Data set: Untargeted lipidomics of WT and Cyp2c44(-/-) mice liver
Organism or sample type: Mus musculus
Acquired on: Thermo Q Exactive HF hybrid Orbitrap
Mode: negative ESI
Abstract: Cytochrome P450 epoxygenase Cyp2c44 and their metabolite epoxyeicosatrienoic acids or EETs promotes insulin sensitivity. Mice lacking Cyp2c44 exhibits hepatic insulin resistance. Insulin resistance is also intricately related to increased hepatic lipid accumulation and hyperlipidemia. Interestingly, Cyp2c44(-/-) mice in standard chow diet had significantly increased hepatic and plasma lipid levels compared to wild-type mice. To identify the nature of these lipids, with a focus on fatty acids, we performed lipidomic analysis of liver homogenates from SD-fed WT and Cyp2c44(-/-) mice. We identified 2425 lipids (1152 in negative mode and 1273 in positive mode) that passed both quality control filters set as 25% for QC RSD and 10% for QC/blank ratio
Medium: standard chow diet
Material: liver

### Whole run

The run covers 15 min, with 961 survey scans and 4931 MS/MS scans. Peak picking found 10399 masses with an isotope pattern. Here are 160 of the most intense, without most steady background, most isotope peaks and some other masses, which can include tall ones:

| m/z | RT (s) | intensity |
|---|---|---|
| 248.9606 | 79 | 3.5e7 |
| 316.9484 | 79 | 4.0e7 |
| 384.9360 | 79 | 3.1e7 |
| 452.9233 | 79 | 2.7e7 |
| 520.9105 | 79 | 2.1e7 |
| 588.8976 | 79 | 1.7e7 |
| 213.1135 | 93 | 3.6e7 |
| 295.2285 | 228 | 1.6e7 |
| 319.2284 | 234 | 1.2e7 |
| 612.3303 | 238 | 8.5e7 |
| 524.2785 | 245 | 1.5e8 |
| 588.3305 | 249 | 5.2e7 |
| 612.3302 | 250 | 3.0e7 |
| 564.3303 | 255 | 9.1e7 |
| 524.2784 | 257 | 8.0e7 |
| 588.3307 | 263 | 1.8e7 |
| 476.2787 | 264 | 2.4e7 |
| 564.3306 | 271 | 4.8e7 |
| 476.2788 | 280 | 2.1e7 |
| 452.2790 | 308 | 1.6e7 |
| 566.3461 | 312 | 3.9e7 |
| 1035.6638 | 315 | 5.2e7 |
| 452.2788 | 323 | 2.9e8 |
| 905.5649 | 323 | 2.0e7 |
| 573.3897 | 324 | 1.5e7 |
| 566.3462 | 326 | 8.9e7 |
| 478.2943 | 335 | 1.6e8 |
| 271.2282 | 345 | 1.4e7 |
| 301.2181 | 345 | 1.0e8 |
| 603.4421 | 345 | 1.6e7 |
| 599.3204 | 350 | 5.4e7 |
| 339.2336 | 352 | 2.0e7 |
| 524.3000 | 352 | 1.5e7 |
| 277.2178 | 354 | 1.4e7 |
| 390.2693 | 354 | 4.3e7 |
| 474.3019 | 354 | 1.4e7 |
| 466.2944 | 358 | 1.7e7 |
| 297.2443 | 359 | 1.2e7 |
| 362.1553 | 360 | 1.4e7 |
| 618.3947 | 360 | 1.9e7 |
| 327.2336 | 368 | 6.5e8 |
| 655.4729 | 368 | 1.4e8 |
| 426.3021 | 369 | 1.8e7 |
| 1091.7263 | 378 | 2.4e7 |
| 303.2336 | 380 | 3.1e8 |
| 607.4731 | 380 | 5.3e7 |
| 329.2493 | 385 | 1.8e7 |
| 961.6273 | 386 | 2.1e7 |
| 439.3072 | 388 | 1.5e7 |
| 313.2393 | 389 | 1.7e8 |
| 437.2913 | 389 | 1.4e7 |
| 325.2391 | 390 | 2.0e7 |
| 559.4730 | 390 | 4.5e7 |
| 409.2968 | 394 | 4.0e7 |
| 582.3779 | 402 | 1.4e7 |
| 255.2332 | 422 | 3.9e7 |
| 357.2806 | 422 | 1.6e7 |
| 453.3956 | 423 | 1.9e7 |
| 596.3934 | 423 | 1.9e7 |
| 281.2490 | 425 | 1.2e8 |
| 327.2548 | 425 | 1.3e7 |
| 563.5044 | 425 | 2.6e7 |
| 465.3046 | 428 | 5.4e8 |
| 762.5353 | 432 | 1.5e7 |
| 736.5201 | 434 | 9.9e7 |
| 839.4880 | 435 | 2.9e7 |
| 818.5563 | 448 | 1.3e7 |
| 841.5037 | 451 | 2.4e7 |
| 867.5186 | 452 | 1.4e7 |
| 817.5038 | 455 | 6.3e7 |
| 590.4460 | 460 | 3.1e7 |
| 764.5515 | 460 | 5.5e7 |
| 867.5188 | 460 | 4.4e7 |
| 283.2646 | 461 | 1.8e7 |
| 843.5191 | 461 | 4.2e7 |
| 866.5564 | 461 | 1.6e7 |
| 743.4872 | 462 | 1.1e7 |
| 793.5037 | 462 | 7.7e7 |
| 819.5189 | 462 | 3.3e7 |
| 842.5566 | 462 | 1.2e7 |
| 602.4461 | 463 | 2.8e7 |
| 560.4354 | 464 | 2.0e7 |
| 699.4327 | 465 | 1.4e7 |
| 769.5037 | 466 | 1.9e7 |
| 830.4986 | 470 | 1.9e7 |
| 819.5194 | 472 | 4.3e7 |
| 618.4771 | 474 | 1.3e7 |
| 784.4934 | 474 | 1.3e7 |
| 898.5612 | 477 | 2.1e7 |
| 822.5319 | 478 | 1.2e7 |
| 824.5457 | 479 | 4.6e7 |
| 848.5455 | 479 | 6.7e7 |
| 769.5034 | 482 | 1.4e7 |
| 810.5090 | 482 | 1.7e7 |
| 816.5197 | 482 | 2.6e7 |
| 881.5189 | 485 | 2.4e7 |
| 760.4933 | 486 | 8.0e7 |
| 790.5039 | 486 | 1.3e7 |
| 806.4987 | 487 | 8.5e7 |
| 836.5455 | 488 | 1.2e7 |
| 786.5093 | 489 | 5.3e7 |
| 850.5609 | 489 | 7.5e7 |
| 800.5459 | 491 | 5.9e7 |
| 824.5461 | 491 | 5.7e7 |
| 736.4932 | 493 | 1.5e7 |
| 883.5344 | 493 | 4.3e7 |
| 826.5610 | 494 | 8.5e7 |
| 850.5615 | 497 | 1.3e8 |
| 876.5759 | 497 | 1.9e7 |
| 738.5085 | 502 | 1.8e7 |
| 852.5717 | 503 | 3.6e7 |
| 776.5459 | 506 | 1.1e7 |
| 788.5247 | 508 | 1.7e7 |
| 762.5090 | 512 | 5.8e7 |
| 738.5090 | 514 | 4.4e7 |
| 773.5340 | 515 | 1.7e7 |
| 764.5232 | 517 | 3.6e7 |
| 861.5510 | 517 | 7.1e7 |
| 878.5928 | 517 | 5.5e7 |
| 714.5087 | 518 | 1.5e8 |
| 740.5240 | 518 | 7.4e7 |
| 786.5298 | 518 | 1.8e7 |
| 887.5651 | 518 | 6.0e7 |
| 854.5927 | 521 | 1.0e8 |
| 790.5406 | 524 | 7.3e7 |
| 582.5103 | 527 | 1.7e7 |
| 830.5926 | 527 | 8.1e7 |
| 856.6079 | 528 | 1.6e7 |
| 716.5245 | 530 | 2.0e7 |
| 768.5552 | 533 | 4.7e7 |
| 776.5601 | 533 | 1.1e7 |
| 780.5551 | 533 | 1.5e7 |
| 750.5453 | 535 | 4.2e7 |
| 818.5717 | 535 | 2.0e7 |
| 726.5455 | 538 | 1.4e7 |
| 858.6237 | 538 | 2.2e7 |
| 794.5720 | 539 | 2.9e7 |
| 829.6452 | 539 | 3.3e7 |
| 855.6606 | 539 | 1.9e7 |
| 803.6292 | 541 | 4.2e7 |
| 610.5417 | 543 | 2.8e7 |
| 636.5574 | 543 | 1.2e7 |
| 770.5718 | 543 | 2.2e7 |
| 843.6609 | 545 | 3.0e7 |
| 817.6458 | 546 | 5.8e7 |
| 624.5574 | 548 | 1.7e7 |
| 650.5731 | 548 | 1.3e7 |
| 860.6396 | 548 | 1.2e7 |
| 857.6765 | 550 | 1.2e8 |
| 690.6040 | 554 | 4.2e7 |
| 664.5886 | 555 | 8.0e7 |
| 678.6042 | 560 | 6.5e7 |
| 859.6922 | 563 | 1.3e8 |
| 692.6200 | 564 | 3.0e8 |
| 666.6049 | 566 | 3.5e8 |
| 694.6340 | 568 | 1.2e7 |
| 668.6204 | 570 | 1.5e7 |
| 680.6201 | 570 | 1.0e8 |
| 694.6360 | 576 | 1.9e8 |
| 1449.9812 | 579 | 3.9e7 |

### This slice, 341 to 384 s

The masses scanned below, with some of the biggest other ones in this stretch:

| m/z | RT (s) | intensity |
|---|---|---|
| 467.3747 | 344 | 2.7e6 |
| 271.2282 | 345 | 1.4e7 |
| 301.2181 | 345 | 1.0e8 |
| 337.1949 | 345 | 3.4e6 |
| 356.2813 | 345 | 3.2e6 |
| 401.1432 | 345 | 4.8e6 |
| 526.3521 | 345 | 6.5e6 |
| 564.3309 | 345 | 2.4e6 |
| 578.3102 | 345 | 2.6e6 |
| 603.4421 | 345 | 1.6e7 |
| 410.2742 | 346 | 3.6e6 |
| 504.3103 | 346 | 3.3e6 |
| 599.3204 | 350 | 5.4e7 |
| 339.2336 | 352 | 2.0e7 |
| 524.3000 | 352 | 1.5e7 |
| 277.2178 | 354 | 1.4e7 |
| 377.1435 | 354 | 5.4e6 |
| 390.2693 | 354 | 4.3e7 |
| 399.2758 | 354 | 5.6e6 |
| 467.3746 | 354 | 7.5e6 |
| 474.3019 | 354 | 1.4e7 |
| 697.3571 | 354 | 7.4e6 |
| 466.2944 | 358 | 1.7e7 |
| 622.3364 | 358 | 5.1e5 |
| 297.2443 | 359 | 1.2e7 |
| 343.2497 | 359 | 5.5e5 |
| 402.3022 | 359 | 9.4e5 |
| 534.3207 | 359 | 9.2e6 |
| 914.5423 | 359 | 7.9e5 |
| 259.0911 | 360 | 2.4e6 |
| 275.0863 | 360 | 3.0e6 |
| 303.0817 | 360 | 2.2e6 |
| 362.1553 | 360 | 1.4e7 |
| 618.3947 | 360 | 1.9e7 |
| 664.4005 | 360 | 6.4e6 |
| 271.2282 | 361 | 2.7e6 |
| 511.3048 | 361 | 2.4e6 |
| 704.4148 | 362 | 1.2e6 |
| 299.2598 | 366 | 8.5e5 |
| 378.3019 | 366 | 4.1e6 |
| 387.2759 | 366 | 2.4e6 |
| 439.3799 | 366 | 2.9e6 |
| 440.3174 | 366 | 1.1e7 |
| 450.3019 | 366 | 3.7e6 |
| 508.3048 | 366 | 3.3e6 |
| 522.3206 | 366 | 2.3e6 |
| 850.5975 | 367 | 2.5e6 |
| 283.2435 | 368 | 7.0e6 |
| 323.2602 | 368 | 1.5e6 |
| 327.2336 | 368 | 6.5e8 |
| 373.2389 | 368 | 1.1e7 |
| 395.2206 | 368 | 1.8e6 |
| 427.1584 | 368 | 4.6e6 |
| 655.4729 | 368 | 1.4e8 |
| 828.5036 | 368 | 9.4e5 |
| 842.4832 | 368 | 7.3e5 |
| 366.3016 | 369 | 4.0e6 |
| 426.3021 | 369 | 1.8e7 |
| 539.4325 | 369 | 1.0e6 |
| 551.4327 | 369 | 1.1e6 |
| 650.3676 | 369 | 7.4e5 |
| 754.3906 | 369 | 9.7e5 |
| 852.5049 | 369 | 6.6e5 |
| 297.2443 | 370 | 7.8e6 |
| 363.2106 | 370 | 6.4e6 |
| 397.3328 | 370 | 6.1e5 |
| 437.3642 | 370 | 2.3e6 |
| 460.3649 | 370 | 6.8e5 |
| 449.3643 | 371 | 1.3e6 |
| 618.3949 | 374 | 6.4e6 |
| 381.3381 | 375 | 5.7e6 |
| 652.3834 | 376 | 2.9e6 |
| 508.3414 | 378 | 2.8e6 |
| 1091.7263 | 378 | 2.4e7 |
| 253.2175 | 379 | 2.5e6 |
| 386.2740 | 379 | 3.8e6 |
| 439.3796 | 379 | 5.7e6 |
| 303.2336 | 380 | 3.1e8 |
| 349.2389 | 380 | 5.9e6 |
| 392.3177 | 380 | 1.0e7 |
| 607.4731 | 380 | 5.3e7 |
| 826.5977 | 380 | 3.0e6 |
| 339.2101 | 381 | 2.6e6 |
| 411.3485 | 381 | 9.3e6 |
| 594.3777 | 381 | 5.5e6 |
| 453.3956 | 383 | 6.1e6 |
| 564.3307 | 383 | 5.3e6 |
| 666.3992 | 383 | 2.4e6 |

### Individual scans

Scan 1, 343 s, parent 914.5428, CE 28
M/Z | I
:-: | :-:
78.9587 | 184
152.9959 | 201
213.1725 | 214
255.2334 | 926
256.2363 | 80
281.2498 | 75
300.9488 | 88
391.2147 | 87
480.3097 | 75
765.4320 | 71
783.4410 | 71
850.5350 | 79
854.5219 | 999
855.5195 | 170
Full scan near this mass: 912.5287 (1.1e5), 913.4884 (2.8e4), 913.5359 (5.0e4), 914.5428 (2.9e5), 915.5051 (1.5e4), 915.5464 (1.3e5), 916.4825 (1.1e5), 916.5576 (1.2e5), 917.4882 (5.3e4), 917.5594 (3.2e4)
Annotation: Tentatively the lipid PC 38:6;O4 (C46H80NO12P, [M+HCOO]-). Confidence 0.53.
Annotated peaks:
- 78.9587 O3P-
- 152.9959 C3H6O5P-
- 255.2334 C16H31O2-
- 281.2498 C18H33O2-
- 391.2147 C22H31O6-
- 480.3097 C23H47NO7P-
- 854.5219 C45H77NO12P- loss of C2H4O2

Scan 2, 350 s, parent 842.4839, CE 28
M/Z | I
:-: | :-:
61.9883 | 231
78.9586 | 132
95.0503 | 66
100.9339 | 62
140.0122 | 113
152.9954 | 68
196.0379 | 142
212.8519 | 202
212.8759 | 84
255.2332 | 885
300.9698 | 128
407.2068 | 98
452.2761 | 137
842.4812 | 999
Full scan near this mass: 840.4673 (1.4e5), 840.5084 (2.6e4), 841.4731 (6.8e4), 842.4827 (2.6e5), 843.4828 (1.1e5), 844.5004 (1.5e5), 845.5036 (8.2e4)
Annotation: Best ion formula, uncertain: C43H73NO13P-. Confidence 0.58.
Annotated peaks:
- 78.9586 O3P-
- 95.0503 C6H7O-
- 140.0122 C2H7NO4P-
- 152.9954 C3H6O5P-
- 196.0379 C5H11NO5P-
- 255.2332 C16H31O2-
- 842.4812 precursor

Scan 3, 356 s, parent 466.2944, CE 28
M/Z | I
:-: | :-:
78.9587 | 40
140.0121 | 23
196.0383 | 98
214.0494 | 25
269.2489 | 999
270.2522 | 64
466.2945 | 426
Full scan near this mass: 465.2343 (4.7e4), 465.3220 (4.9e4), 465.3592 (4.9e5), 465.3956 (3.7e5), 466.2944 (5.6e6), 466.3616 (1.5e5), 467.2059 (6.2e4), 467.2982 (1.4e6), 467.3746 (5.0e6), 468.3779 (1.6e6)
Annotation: Lipid: LPE 17:0 (C22H46NO7P, [M-H]-).
Annotated peaks:
- 196.0383 C5H11NO5P-
- 269.2489 C17H33O2-
- 466.2945 precursor

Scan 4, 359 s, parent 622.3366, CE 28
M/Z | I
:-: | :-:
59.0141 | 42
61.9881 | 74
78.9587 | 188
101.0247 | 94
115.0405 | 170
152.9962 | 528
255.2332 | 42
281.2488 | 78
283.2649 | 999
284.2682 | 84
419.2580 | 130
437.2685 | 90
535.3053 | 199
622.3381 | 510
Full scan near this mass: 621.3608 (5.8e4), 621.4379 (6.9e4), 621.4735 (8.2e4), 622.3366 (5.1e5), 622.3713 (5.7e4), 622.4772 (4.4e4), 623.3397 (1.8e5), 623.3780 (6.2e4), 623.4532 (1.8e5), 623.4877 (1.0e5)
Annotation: Composition C29H53NO11P-; not identified further. Confidence 0.97. Class: Glycerophospholipids.
Annotated peaks:
- 59.0141 C2H3O2-
- 78.9587 O3P-
- 101.0247 C4H5O3-
- 115.0405 C5H7O3-
- 152.9962 C3H6O5P-
- 255.2332 C16H31O2-
- 281.2488 C18H33O2-
- 283.2649 C18H35O2-
- 419.2580 C21H40O6P-
- 437.2685 C21H42O7P-
- 535.3053 C26H48O9P- loss of C3H5NO2
- 622.3381 precursor

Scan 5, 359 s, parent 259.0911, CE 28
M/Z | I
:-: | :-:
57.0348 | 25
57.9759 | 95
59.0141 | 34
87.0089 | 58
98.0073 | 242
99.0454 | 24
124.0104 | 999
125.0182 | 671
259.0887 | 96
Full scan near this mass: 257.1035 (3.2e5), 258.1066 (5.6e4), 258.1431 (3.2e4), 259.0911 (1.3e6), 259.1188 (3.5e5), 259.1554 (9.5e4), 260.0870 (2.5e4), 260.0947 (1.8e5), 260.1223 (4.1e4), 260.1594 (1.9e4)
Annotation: The ion is best explained as C14H15N2OS-.
Annotated peaks:
- 57.9759 CNS-
- 98.0073 C4H4NS-
- 124.0104 C5H4N2S-•
- 125.0182 C5H5N2S-
- 259.0887 precursor

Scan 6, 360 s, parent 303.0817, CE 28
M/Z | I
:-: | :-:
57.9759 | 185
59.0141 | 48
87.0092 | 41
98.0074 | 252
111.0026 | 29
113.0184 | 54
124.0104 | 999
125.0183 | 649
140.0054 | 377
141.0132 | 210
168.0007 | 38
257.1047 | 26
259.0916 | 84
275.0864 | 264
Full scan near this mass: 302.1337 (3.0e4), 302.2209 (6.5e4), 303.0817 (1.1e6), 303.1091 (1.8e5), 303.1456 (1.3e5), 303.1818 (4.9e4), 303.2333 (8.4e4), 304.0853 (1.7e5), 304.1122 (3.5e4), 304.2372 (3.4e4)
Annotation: Precursor loses CO to 275.0864. Tentative formulas, best first: C15H15N2O3S-, score 0.74. If right, neutral C15H16N2O3S, [M-H]-. If C15H15N2O3S-: peaks explained: 275.0864 C14H15N2O2S-, 259.0916 C14H15N2OS-, 141.0132 C5H5N2OS-, 125.0183 C5H5N2S-, 113.0184 C4H5N2S-, 98.0074 C4H4NS-, 87.0092 C3H3O3-, 59.0141 C2H3O2-, 57.9759 CNS-.

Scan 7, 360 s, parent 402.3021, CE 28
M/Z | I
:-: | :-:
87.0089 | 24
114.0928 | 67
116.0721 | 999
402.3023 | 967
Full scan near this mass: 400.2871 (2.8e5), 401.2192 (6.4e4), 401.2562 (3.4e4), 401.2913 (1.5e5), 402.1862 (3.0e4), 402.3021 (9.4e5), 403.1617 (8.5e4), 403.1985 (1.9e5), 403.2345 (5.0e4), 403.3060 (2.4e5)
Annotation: Likely formula C25H41NO3 ([M-H]-, ion C25H40NO3-). Confidence 0.92.
Annotated peaks:
- 114.0928 C6H12NO-
- 116.0721 C5H10NO2-
- 402.3023 precursor

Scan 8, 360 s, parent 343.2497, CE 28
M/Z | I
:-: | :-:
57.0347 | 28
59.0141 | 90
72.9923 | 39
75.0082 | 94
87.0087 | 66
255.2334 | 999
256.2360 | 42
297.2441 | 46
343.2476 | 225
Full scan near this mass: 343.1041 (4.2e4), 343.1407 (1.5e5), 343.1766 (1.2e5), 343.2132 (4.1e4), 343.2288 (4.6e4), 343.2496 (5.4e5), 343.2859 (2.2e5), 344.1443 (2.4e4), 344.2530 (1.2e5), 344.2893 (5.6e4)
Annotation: Composition C19H35O5-; not identified further. Confidence 1.00.
Annotated peaks:
- 59.0141 C2H3O2-
- 75.0082 C2H3O3-
- 87.0087 C3H3O3-
- 255.2334 C16H31O2- loss of C3H4O3
- 297.2441 C18H33O3- loss of CH2O2
- 343.2476 precursor

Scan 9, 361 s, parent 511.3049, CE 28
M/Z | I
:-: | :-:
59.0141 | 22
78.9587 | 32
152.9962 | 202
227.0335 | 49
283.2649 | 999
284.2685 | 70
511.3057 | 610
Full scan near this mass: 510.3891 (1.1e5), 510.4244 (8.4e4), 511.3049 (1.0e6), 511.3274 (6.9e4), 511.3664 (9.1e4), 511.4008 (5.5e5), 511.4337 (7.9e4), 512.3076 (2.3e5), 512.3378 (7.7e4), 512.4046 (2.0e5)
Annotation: Fragments are those of a lysophosphatidylglycerol. Mass fits LPG 18:0, C24H49O9P, as [M-H]-.
Annotated peaks:
- 152.9962 C3H6O5P-
- 227.0335 C6H12O7P-
- 283.2649 C18H35O2-
- 511.3057 precursor

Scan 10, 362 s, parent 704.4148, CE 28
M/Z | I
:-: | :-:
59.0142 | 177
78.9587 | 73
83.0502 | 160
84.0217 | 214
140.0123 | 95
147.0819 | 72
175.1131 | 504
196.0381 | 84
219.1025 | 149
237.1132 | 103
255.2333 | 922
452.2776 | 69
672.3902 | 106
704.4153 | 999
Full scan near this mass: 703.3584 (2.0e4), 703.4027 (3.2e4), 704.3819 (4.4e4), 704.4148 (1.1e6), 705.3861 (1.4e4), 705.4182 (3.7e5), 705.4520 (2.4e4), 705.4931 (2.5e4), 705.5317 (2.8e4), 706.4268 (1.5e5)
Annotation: Tentatively the lipid PE 30:3;O3 (C35H64NO11P, [M-H]-). Confidence 0.83.
Annotated peaks:
- 59.0142 C2H3O2-
- 78.9587 O3P-
- 83.0502 C5H7O-
- 140.0123 C2H7NO4P-
- 147.0819 C10H11O-
- 175.1131 C12H15O-
- 196.0381 C5H11NO5P-
- 219.1025 C13H15O3-
- 237.1132 C13H17O4-
- 255.2333 C16H31O2-
- 452.2776 C21H43NO7P-
- 672.3902 C34H59NO10P- loss of CH4O
- 704.4153 precursor

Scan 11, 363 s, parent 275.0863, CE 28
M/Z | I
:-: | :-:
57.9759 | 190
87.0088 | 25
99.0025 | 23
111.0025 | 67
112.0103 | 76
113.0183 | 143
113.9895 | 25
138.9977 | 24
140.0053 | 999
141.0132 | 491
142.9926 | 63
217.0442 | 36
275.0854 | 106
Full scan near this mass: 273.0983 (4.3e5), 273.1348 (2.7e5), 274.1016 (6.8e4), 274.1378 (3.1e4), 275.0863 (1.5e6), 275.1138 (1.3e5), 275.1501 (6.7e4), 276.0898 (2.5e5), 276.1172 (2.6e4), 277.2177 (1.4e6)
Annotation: Composition C14H15N2O2S-; not identified further. Confidence 0.97.
Annotated peaks:
- 57.9759 CNS-
- 111.0025 C4H3N2S-
- 113.0183 C4H5N2S-
- 140.0053 C5H4N2OS-•
- 141.0132 C5H5N2OS-
- 142.9926 C4H3N2O2S-
- 275.0854 precursor

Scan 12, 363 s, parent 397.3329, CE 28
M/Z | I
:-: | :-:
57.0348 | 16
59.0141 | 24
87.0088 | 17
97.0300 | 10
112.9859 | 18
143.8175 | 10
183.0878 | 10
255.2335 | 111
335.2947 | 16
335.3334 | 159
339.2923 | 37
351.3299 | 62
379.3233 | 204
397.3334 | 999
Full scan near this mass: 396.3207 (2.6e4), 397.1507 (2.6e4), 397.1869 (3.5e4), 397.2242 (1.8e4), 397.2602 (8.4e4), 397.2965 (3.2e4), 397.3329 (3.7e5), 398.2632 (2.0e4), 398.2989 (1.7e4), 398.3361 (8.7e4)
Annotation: Composition C24H45O4-; not identified further. Confidence 1.00.
Annotated peaks:
- 57.0348 C3H5O-
- 59.0141 C2H3O2-
- 87.0088 C3H3O3-
- 97.0300 C5H5O2-
- 255.2335 C16H31O2-
- 335.2947 C22H39O2- loss of C2H6O2
- 335.3334 C23H43O- loss of CH2O3
- 339.2923 C21H39O3- loss of C3H6O
- 379.3233 C24H43O3- loss of H2O
- 397.3334 precursor

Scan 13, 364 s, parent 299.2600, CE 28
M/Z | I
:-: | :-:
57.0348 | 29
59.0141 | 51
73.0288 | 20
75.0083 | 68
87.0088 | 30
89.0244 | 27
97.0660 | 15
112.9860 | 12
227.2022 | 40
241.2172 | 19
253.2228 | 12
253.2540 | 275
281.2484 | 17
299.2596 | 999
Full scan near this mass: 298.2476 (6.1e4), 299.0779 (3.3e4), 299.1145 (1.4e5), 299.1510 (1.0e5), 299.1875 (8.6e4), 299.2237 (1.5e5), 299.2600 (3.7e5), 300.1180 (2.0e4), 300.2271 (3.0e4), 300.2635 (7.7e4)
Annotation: Composition C18H35O3-; not identified further. Confidence 1.00.
Annotated peaks:
- 57.0348 C3H5O-
- 59.0141 C2H3O2-
- 73.0288 C3H5O2-
- 75.0083 C2H3O3-
- 87.0088 C3H3O3-
- 89.0244 C3H5O3-
- 97.0660 C6H9O-
- 227.2022 C14H27O2- loss of C4H8O
- 241.2172 C15H29O2- loss of C3H6O
- 253.2540 C17H33O- loss of CH2O2
- 281.2484 C18H33O2- loss of H2O
- 299.2596 precursor

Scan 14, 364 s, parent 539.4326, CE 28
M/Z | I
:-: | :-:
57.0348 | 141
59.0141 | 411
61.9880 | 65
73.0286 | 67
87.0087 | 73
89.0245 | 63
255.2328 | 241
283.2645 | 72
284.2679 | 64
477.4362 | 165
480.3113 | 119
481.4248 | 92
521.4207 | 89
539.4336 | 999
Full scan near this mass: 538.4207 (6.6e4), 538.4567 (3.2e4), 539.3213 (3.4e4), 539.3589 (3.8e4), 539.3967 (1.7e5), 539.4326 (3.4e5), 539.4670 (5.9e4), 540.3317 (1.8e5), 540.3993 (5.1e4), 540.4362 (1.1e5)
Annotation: Composition C32H59O6-; not identified further. Confidence 0.93.
Annotated peaks:
- 57.0348 C3H5O-
- 59.0141 C2H3O2-
- 87.0087 C3H3O3-
- 89.0245 C3H5O3-
- 255.2328 C16H31O2-
- 283.2645 C18H35O2-
- 521.4207 C32H57O5- loss of H2O
- 539.4336 precursor

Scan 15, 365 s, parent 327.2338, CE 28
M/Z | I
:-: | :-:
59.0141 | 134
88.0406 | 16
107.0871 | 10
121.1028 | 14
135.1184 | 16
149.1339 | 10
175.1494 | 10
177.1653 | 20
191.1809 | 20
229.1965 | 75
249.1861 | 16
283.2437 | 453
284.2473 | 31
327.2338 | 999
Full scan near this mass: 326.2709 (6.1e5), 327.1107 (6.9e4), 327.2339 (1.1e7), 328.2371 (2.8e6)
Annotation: C22H32O2, seen as [M-H]-: FA 22:6.
Annotated peaks:
- 59.0141 C2H3O2-
- 107.0871 C8H11-
- 121.1028 C9H13-
- 135.1184 C10H15-
- 149.1339 C11H17-
- 175.1494 C13H19-
- 177.1653 C13H21-
- 191.1809 C14H23-
- 229.1965 C17H25- loss of C5H6O2
- 249.1861 C16H25O2- loss of C6H6
- 283.2437 C21H31- loss of CO2
- 327.2338 precursor

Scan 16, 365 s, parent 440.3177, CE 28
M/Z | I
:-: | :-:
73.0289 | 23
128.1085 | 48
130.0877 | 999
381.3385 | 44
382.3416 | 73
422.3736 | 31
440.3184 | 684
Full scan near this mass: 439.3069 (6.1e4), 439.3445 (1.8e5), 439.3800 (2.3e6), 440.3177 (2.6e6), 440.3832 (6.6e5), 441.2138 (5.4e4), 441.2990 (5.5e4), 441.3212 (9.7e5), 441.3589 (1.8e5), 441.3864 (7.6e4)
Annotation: Likely formula C28H43NO3 ([M-H]-, ion C28H42NO3-). Confidence 0.95.
Annotated peaks:
- 128.1085 C7H14NO-
- 130.0877 C6H12NO2-
- 440.3184 precursor

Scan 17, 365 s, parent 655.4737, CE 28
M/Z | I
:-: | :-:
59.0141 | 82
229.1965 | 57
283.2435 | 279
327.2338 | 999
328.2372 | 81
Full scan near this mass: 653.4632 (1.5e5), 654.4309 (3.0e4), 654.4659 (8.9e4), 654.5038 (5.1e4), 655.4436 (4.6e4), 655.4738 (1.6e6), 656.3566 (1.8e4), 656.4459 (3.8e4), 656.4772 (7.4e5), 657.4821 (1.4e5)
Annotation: Elutes with scan 15, and the two masses fit one molecule, C22H32O2, as [M-H]- there and [2M-H]- here. That would make the ion C44H63O4-.
Annotated peaks:
- 59.0141 C2H3O2-
- 229.1965 C17H25-
- 283.2435 C21H31-
- 327.2338 C22H31O2-

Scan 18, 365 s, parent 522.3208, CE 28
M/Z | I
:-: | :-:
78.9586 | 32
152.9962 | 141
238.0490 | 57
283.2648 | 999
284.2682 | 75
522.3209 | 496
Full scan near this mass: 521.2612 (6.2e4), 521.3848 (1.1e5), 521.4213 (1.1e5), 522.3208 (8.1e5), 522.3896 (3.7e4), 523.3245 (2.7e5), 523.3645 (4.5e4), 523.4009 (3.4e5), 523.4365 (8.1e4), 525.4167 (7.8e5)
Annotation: Comes out with scan 16, and together they fit one molecule, C28H43NO3, as [M-H]- there and [M-H+CH3COONa]- here. Without that clue: Likely formula C25H50NO8P ([M-H]-, ion C25H49NO8P-). Confidence 0.99.
Possible structures for C25H50NO8P [M-H]- (probability):
- CCCCCCCCCCCCCCCCCC(=O)OCC(O)COP(=O)(O)OCCNC(C)=O (0.49)
- something else (0.51)
Annotated peaks:
- 152.9962 C3H6O5P-
- 238.0490 C7H13NO6P-
- 283.2648 C18H35O2-
- 522.3209 precursor

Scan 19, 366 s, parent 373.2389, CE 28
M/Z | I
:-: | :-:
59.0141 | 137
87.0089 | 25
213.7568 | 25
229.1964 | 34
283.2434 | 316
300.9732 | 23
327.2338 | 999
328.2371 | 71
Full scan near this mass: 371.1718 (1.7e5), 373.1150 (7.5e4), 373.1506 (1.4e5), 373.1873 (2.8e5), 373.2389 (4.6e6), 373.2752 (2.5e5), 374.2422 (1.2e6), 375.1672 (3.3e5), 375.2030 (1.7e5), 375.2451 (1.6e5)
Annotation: Composition C23H33O4-; not identified further. Confidence 1.00. Class: Fatty Acyls.
Annotated peaks:
- 59.0141 C2H3O2-
- 283.2434 C21H31- loss of C2H2O4
- 327.2338 C22H31O2- loss of CH2O2

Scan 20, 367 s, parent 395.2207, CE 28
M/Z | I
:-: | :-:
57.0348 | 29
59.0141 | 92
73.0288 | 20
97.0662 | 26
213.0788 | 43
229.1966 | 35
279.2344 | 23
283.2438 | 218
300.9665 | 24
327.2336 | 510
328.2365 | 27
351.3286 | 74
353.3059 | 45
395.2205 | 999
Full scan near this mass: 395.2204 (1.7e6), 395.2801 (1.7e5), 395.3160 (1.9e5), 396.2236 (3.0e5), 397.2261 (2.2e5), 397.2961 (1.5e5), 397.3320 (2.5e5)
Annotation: Comes out with scan 15, and the two masses fit one molecule, C22H32O2, as [M-H]- there and [M-H+HCOONa]- here. Lipid FA 22:6 (C22H32O2, [M-H+HCOONa]-); chains and positions are not fixed. Another ion of the same compound would help confirm this. Confidence 0.93.
Annotated peaks:
- 57.0348 C3H5O-
- 59.0141 C2H3O2-
- 97.0662 C6H9O-
- 229.1966 C17H25-
- 283.2438 C21H31-
- 327.2336 C22H31O2- loss of CHNaO2
- 395.2205 precursor

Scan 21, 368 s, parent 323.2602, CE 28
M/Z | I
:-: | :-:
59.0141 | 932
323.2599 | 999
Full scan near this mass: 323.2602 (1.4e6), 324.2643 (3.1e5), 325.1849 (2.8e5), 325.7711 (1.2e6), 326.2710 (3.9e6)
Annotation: Best ion formula, uncertain: C20H35O3-. Confidence 0.57.
Annotated peaks:
- 59.0141 C2H3O2-
- 323.2599 precursor

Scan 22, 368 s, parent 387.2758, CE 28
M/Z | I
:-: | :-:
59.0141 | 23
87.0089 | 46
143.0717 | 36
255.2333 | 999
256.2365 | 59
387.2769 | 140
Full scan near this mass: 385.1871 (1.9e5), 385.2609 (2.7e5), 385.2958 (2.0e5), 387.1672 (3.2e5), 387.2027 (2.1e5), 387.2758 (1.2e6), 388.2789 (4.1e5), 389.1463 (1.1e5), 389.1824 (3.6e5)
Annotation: Likely formula C21H40O6 ([M-H]-, ion C21H39O6-). Confidence 0.89.
Annotated peaks:
- 87.0089 C3H3O3-
- 255.2333 C16H31O2-
- 387.2769 precursor

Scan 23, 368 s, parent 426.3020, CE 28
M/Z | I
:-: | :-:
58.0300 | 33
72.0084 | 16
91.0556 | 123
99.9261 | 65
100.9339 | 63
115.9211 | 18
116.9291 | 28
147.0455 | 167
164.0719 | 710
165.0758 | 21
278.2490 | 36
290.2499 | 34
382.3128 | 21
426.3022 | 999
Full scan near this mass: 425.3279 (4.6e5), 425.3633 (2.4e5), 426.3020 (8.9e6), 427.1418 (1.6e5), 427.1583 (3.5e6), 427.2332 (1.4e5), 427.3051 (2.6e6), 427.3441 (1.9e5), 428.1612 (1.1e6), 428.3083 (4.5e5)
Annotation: Composition C27H40NO3-; not identified further. Confidence 1.00.
Annotated peaks:
- 58.0300 C2H4NO-
- 91.0556 C7H7-
- 147.0455 C9H7O2-
- 164.0719 C9H10NO2-
- 278.2490 C18H32NO-
- 290.2499 C19H32NO-
- 426.3022 precursor

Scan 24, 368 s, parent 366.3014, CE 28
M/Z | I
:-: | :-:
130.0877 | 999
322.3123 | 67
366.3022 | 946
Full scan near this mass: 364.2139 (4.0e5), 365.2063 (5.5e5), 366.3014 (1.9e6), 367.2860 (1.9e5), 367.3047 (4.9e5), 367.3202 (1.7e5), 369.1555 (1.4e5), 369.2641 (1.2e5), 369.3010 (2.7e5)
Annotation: Likely formula C22H41NO3 ([M-H]-, ion C22H40NO3-). Confidence 0.98.
Annotated peaks:
- 130.0877 C6H12NO2-
- 322.3123 C21H40NO- loss of CO2
- 366.3022 precursor

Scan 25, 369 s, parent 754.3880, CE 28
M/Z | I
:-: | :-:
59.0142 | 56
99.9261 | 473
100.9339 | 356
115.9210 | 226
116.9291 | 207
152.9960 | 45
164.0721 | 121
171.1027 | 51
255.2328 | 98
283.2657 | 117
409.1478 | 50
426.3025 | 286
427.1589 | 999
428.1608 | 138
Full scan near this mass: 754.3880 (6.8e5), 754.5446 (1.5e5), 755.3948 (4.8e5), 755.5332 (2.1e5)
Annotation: Small ions: 171.1027 C9H15O3-, 59.0142 C2H3O2-.

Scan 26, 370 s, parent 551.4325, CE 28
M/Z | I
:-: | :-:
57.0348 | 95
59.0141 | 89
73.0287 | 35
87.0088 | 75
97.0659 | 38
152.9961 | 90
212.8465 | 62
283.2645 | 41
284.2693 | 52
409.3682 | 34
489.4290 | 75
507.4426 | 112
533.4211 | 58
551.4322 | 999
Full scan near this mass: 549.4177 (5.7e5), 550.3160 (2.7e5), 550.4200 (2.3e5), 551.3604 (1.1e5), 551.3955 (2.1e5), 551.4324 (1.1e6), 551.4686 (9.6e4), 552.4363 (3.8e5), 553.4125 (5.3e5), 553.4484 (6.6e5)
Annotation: Composition C33H59O6-; not identified further. Confidence 0.97.
Annotated peaks:
- 57.0348 C3H5O-
- 59.0141 C2H3O2-
- 73.0287 C3H5O2-
- 87.0088 C3H3O3-
- 97.0659 C6H9O-
- 283.2645 C18H35O2-
- 409.3682 C26H49O3-
- 507.4426 C32H59O4- loss of CO2
- 533.4211 C33H57O5- loss of H2O
- 551.4322 precursor

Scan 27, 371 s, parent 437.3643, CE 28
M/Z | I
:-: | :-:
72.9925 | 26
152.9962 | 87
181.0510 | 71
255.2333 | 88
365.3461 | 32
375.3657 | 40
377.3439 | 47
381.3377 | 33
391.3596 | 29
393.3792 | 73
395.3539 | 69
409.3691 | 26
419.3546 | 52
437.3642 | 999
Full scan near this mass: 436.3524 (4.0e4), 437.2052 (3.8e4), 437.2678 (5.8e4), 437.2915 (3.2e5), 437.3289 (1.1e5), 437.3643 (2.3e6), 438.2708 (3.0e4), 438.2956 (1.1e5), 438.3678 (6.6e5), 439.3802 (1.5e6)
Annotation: Composition C27H49O4-; not identified further. Confidence 0.96.
Annotated peaks:
- 72.9925 C2HO3-
- 255.2333 C16H31O2-
- 377.3439 C25H45O2- loss of C2H4O2
- 381.3377 C24H45O3- loss of C3H4O
- 391.3596 C26H47O2- loss of CH2O2
- 395.3539 C25H47O3- loss of C2H2O
- 409.3691 C26H49O3- loss of CO
- 419.3546 C27H47O3- loss of H2O
- 437.3642 precursor

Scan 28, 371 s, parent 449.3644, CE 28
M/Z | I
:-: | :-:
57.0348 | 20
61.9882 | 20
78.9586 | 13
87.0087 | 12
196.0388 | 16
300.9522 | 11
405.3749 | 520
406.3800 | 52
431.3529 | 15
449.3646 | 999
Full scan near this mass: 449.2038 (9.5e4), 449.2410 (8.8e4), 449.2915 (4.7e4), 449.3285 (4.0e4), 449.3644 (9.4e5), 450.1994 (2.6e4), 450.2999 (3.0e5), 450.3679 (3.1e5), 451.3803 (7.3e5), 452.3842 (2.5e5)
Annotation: Likely formula C28H50O4 ([M-H]-, ion C28H49O4-). Confidence 1.00. Class: Fatty Acyls.
Possible structures for C28H50O4 [M-H]- (probability):
- CCCCCCCCCCCCCCCCC1(C(=O)O)CC=CCC1(CC(C)C)C(=O)O (0.06)
- 1-heptadecyl-2-propylcyclohex-4-ene-1,2-dicarboxylic acid, CCCCCCCCCCCCCCCCCC1(C(=O)O)CC=CCC1(CCC)C(=O)O (0.03)
- something else (0.91)
Annotated peaks:
- 405.3749 C27H49O2- loss of CO2
- 449.3646 precursor

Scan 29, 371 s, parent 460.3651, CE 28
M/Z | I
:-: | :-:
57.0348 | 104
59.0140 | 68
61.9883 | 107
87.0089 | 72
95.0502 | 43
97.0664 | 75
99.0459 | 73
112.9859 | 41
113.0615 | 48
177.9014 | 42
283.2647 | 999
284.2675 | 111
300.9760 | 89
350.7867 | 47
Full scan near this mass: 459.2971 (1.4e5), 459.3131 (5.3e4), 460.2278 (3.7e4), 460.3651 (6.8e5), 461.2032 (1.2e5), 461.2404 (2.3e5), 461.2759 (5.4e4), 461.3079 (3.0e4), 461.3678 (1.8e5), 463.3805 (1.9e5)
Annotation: Tentative formulas, best first: C25H50NO6-, score 0.87. If C25H50NO6-: peaks explained: 283.2647 C18H35O2-, 113.0615 C6H9O2-, 99.0459 C5H7O2-, 97.0664 C6H9O-, 95.0502 C6H7O-, 87.0089 C3H3O3-, 59.0140 C2H3O2-, 57.0348 C3H5O-.

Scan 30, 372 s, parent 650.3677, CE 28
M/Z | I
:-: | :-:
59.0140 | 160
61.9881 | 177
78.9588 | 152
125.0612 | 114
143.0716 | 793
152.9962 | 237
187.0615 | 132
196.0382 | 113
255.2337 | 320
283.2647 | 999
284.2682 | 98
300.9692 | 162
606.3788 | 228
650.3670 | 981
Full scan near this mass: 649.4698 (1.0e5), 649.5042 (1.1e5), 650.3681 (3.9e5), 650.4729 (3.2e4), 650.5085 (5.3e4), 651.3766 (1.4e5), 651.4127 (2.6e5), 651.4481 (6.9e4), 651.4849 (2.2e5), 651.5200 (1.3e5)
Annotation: Precursor loses CO2 to 606.3788. Small ions: 143.0716 C7H11O3-, 125.0612 C7H9O2-, 59.0140 C2H3O2-.

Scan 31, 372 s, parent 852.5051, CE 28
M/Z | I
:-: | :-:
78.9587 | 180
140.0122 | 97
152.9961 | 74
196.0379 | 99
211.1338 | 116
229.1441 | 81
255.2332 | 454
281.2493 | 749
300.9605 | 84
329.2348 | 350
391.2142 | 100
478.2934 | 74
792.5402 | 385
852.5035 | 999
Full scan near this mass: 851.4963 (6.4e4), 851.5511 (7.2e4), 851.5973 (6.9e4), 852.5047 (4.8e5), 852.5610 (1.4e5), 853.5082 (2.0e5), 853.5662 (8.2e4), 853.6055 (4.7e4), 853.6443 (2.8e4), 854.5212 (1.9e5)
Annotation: Best ion formula, uncertain: C45H75NO12P-. Confidence 0.64.
Annotated peaks:
- 78.9587 O3P-
- 140.0122 C2H7NO4P-
- 152.9961 C3H6O5P-
- 196.0379 C5H11NO5P-
- 211.1338 C12H19O3-
- 229.1441 C12H21O4-
- 255.2332 C16H31O2-
- 281.2493 C18H33O2-
- 300.9605 C6H6O12P-
- 329.2348 C18H33O5-
- 391.2142 C22H31O6-
- 478.2934 C23H45NO7P-
- 852.5035 precursor

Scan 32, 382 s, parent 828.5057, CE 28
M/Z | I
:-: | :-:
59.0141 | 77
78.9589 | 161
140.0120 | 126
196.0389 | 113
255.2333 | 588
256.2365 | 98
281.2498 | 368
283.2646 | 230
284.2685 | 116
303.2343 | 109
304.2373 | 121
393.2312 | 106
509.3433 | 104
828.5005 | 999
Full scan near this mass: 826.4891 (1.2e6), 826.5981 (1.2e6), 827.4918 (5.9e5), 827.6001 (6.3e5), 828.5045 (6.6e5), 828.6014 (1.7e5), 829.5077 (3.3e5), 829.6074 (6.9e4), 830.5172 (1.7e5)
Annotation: Small ions: 59.0141 C2H3O2-.

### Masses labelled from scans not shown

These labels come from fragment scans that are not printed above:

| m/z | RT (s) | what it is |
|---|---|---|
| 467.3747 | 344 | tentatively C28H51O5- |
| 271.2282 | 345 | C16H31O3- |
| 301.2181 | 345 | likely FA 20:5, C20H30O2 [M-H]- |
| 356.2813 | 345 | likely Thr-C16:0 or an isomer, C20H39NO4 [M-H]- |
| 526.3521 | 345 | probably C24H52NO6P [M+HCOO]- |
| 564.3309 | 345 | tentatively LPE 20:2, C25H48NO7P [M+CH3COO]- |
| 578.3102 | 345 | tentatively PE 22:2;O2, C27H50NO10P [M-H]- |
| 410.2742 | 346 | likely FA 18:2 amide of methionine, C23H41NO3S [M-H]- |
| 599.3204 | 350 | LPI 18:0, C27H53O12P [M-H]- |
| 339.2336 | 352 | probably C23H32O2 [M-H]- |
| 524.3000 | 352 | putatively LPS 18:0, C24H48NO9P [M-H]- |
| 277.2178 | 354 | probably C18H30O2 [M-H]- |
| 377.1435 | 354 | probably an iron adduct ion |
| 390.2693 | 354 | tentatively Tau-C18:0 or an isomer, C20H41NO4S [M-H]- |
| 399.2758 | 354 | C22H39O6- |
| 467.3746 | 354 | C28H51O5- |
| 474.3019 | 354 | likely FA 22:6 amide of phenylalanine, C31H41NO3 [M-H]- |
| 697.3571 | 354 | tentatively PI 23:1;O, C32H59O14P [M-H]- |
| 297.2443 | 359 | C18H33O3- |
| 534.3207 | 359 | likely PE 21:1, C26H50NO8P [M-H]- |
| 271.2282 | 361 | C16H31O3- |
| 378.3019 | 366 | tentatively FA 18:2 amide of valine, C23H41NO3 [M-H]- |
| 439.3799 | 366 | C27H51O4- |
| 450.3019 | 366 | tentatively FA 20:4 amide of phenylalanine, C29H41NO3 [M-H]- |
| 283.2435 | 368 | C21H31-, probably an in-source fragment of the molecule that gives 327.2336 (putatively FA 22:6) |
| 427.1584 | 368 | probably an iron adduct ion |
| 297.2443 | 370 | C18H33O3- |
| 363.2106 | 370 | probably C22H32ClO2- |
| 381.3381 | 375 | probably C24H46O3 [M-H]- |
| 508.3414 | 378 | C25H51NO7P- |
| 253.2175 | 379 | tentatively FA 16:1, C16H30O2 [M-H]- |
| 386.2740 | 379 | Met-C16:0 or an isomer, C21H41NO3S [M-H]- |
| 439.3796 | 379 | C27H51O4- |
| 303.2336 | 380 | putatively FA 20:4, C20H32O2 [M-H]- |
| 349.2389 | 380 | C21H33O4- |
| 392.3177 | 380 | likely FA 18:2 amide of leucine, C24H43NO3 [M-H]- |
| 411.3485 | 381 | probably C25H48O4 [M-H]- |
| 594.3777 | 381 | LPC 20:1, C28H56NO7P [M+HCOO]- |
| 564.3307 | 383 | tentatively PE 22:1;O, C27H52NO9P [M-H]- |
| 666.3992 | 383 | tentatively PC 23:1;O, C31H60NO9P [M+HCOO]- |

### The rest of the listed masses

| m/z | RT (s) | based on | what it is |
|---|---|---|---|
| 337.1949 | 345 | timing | probably [M+Cl]- of the molecule that gives 301.2181 (likely FA 20:5) |
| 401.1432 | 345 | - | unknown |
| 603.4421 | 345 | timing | probably [2M-H]- of the molecule that gives 301.2181 (likely FA 20:5) |
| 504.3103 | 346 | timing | probably [M-H]- of the molecule that gives 564.3309 (tentatively LPE 20:2) |
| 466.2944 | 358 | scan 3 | LPE 17:0, C22H46NO7P [M-H]- |
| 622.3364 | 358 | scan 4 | C29H53NO11P- |
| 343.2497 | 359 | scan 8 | C19H35O5- |
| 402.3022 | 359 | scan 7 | probably C25H41NO3 [M-H]- |
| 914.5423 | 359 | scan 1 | tentatively PC 38:6;O4, C46H80NO12P [M+HCOO]- |
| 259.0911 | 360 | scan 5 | C14H15N2OS- |
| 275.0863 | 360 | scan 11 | C14H15N2O2S- |
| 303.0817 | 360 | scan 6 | unknown |
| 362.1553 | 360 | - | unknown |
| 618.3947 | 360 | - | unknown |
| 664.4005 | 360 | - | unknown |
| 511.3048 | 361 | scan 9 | LPG 18:0, C24H49O9P [M-H]- |
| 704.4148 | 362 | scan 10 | tentatively PE 30:3;O3, C35H64NO11P [M-H]- |
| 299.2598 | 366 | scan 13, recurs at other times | C18H35O3- (perhaps background, or a peak's tail) |
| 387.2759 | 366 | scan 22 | probably C21H40O6 [M-H]- |
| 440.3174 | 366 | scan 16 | probably C28H43NO3 [M-H]- |
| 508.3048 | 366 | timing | probably [M-H+HCOONa]- of the molecule that gives 440.3174 (C28H43NO3) |
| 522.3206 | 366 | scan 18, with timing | probably C25H50NO8P [M-H]-, though it may just be [M-H+CH3COONa]- of the molecule that gives 440.3174 (C28H43NO3) |
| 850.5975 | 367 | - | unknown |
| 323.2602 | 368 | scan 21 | tentatively C20H35O3- |
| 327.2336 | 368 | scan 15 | putatively FA 22:6, C22H32O2 [M-H]- |
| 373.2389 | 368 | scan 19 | C23H33O4- |
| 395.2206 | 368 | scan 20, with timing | probably [M-H+HCOONa]- of the molecule that gives 327.2336 (putatively FA 22:6) |
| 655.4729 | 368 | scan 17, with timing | probably [2M-H]- of the molecule that gives 327.2336 (putatively FA 22:6) |
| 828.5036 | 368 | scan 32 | unknown |
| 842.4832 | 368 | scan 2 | tentatively C43H73NO13P- |
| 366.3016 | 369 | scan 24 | probably C22H41NO3 [M-H]- |
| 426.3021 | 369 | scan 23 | C27H40NO3- |
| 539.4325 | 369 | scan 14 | C32H59O6- |
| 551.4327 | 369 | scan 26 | C33H59O6- |
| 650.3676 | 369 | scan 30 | unknown |
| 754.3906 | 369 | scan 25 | unknown |
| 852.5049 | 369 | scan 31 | tentatively C45H75NO12P- |
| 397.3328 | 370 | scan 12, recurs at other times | C24H45O4- (perhaps background, or a peak's tail) |
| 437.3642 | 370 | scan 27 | C27H49O4- |
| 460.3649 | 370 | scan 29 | unknown |
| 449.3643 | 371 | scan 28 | probably C28H50O4 [M-H]- |
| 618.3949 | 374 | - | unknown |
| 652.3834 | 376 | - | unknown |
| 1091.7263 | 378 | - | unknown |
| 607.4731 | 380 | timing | probably [2M-H]- of the molecule that gives 303.2336 (putatively FA 20:4) |
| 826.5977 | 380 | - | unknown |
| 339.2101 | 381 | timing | probably [M+Cl]- of the molecule that gives 303.2336 (putatively FA 20:4) |
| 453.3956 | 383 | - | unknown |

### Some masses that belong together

- At 345 s, 3 masses probably come from one molecule, likely FA 20:5 (C20H30O2): 301.2181 [M-H]-, 337.1949 [M+Cl]- and 603.4421 [2M-H]-.
- At 345 s, 2 masses probably come from one molecule, tentatively LPE 20:2 (C25H48NO7P): 564.3309 [M+CH3COO]- and 504.3103 [M-H]-.
- At 366 s, 2 masses probably come from one molecule, C28H43NO3: 440.3174 [M-H]- and 508.3048 [M-H+HCOONa]-.
- At 368 s, 4 masses probably come from one molecule, putatively FA 22:6 (C22H32O2): 327.2336 [M-H]-, 395.2206 [M-H+HCOONa]-, 655.4729 [2M-H]- and 283.2435 fragment.
- At 380 s, 3 masses probably come from one molecule, putatively FA 20:4 (C20H32O2): 303.2336 [M-H]-, 339.2101 [M+Cl]- and 607.4731 [2M-H]-.